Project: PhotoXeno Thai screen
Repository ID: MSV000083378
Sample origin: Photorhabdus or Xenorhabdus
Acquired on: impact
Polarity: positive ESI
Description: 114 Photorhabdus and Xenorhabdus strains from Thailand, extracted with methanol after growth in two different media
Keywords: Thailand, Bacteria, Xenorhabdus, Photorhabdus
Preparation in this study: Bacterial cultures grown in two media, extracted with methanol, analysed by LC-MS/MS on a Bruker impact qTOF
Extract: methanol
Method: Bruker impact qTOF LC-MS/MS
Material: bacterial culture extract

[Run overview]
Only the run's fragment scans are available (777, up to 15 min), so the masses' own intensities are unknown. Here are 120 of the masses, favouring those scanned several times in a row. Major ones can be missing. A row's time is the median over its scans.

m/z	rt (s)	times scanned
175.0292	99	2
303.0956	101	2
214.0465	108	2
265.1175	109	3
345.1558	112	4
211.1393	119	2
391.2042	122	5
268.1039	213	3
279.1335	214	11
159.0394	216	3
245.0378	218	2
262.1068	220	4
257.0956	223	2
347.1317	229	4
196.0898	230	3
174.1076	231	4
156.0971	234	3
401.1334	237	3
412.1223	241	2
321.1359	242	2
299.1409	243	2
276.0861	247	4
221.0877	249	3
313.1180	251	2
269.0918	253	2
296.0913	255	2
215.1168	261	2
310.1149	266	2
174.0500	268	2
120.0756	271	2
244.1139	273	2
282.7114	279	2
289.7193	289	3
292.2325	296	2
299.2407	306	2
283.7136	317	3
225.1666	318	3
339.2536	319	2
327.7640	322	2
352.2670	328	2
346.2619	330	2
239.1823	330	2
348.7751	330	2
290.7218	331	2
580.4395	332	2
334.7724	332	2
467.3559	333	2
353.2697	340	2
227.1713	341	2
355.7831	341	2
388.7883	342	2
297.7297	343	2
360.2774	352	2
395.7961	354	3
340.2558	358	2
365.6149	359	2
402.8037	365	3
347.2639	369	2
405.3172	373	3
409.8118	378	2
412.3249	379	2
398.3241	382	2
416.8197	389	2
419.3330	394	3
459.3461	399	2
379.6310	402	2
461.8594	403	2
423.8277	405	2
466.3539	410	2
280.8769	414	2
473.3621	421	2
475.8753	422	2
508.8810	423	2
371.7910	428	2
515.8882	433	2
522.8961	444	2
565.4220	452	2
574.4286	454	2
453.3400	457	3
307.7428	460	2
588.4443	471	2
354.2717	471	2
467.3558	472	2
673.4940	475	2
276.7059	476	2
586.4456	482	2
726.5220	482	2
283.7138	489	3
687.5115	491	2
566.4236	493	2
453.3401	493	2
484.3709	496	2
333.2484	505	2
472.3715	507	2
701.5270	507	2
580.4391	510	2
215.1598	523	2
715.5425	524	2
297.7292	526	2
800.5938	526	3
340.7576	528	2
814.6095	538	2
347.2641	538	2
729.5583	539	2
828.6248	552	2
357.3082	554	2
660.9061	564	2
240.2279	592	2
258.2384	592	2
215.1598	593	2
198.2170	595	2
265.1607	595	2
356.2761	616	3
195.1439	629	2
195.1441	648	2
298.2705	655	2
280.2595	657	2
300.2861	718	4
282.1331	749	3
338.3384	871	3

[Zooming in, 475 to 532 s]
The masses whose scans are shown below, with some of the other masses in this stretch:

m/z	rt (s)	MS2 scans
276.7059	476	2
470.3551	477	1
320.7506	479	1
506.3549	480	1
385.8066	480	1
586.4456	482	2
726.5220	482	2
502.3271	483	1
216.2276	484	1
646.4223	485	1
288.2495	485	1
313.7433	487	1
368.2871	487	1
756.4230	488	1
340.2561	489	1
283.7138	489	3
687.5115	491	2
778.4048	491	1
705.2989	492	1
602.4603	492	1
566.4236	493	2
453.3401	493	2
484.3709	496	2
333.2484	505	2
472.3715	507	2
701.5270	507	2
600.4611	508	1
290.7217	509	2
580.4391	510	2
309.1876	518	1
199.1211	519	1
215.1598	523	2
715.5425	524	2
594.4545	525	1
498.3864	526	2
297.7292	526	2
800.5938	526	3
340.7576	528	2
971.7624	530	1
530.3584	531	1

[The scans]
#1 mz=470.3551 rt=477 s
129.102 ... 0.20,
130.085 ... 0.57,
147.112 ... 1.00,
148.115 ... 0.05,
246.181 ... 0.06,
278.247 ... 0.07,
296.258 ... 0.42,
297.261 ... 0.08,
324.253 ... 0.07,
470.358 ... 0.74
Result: Tentative composition C25H48N3O5+. Estimated probability 0.54.

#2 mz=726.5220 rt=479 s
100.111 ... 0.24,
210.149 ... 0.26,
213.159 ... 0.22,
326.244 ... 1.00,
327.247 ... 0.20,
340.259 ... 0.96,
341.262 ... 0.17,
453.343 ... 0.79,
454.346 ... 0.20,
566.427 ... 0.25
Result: C40H68N7O5+; most likely C40H67N7O5 as [M+H]+. No structure assigned. Estimated probability 0.74.

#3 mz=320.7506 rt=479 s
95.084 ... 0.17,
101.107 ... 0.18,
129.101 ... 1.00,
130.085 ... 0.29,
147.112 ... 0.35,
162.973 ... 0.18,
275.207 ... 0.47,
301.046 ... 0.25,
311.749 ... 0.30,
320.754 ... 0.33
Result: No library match. No confident formula. Low-mass fragments fit 101.107 C5H13N2+.

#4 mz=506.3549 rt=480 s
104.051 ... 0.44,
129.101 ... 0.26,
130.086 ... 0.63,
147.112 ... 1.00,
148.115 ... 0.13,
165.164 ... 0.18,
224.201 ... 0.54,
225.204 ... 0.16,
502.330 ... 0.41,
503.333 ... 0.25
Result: C28H48N3O5+; most likely C28H47N3O5 as [M+H]+. No structure assigned. This scan alone may not settle the call. Estimated probability 0.72.

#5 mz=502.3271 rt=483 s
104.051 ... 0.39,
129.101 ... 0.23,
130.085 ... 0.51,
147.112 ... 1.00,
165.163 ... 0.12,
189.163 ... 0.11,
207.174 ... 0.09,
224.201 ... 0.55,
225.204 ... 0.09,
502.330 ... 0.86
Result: Assigned product ions: 224.201 C14H26NO+, 147.112 C6H15N2O2+. C25H48N3O5S+; most likely C25H47N3O5S as [M+H]+. No structure assigned. Estimated probability 0.82. Likely class: Carboxylic acids and derivatives.
Chance of each structure for C25H47N3O5S [M+H]+:
- 0.10 CCCCC=CCCCCCC(O)CC(=O)NC(CCSC)C(=O)NC(CCCCN)C(=O)O (in silico)
- 0.90 other

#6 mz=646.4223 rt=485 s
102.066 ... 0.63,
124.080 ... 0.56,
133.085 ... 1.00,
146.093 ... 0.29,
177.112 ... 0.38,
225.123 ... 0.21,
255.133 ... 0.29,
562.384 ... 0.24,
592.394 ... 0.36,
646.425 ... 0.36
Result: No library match. No confident formula. Neutral losses: 3 H2O to 592.394.

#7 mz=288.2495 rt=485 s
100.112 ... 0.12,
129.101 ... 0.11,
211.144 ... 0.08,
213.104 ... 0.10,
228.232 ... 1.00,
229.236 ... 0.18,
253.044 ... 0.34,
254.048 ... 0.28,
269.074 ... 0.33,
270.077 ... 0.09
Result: Tentative composition C16H34NO3+. This scan alone may not settle the call. Much of the strong signal is not assigned to this ion.

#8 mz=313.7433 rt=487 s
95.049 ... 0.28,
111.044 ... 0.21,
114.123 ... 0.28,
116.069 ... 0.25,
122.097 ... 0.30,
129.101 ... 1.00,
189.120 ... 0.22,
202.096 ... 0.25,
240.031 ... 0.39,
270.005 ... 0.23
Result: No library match. No confident formula.

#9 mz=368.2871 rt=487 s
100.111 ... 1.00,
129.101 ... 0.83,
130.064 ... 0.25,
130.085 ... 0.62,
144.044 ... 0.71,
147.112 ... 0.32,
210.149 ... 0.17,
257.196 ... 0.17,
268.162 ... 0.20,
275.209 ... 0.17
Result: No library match. No confident formula. Low-mass fragments fit 100.111 C6H14N+.

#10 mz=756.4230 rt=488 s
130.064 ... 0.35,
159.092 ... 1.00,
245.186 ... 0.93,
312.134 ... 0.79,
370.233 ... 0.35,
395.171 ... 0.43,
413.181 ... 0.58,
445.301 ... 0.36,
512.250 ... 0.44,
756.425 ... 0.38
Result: Tentatively CCC(C)C1NC(=O)C(C(C)C)NC(=O)C(C(C)O)NC(=O)C(Cc2c[nH]c3ccccc23)NC(=O)C(NC(C)=O)C(C)OC(=O)C(CC(C)C)NC1=O or a related isomer (C38H57N7O9, [M+H]+). Estimated probability 0.52. Likely class: Peptidomimetics.
Chance of each structure for C38H57N7O9 [M+H]+:
- 0.38 CCC(C)C1NC(=O)C(C(C)C)NC(=O)C(C(C)O)NC(=O)C(Cc2c[nH]c3ccccc23)NC(=O)C(NC(C)=O)C(C)OC(=O)C(CC(C)C)NC1=O
- 0.62 other

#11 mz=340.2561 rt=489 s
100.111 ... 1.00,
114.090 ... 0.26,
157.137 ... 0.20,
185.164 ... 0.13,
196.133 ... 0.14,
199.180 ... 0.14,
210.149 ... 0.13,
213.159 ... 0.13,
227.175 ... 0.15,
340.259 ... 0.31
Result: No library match. Ranked ion formulas (unconfirmed): C18H34N3O3+ 0.22. Low-mass fragments fit 100.111 C6H14N+.

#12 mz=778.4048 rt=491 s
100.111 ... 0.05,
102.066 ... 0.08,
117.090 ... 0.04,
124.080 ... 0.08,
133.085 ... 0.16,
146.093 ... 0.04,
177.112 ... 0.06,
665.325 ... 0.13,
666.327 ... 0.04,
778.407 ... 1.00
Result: Appears at about the same time as scan 10, and the two masses fit one molecule, C38H57N7O9, as [M+H]+ there and [M+Na]+ here. Tentatively CCC(C)C1NC(=O)C(C(C)C)NC(=O)C(C(C)O)NC(=O)C(Cc2c[nH]c3ccccc23)NC(=O)C(NC(C)=O)C(C)OC(=O)C(CC(C)C)NC1=O or a related isomer (C38H57N7O9, [M+Na]+). Another ion of the same compound would help confirm this. Estimated probability 0.51.

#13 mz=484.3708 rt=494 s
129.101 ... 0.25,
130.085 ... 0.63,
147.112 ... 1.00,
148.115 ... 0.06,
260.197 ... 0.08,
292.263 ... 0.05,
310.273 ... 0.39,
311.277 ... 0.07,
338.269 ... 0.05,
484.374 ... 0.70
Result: Assigned ions: 147.112 C6H15N2O2+, 130.085 C6H12NO2+. C26H50N3O5+; most likely C26H49N3O5 as [M+H]+. No structure assigned. Estimated probability 0.85.

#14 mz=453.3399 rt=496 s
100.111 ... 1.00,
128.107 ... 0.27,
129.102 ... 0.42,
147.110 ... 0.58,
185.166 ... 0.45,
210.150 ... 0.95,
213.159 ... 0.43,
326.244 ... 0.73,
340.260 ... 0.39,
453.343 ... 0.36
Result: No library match. No confident formula. Low-mass fragments fit 147.110 C6H15N2O2+, 100.111 C6H14N+.

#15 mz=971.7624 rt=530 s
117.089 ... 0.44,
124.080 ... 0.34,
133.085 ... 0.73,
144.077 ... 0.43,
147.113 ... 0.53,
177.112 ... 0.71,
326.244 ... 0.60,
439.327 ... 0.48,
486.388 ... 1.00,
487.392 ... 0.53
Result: C52H103N6O10+; most likely C26H51N3O5 as [2M+H]+. No structure assigned. Another ion of the same compound would help confirm this. Estimated probability 0.81.

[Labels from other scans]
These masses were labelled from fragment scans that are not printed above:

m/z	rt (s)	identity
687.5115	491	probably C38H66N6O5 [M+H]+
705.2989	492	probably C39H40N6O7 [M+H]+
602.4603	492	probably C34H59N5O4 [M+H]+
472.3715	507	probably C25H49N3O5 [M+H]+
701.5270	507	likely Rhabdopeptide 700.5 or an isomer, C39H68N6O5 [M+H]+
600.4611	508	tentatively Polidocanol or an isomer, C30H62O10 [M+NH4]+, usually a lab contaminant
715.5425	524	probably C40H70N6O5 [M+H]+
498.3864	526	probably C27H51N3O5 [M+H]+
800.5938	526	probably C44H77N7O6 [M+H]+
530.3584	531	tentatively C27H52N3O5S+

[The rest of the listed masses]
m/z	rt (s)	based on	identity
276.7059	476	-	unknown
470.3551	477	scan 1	tentatively C25H48N3O5+
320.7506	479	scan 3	unknown
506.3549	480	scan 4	probably C28H47N3O5 [M+H]+
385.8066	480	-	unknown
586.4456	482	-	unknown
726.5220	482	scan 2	probably C40H67N7O5 [M+H]+
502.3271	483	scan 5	probably C25H47N3O5S [M+H]+
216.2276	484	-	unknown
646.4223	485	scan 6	unknown
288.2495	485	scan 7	tentatively C16H34NO3+ (the spectrum may be mixed)
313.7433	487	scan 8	unknown
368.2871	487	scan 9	unknown
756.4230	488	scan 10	tentatively CCC(C)C1NC(=O)C(C(C)C)NC(=O)C(C(C)O)NC(=O)C(Cc2c[nH]c3ccccc23)NC(=O)C(NC(C)=O)C(C)OC(=O)C(CC(C)C)NC1=O or an isomer, C38H57N7O9 [M+H]+
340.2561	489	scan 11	unknown
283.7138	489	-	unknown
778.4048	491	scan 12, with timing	probably [M+Na]+ of the molecule that gives 756.4230 (C38H57N7O9)
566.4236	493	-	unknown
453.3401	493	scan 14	unknown
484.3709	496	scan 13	probably C26H49N3O5 [M+H]+
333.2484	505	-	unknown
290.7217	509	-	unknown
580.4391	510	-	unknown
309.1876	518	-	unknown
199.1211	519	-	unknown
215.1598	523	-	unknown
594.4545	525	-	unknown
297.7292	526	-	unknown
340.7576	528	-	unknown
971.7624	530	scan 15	probably C26H51N3O5 [2M+H]+

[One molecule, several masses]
- At 488 s, 2 masses probably come from one molecule, tentatively CCC(C)C1NC(=O)C(C(C)C)NC(=O)C(C(C)O)NC(=O)C(Cc2c[nH]c3ccccc23)NC(=O)C(NC(C)=O)C(C)OC(=O)C(CC(C)C)NC1=O or an isomer (C38H57N7O9): 756.4230 [M+H]+ and 778.4048 [M+Na]+.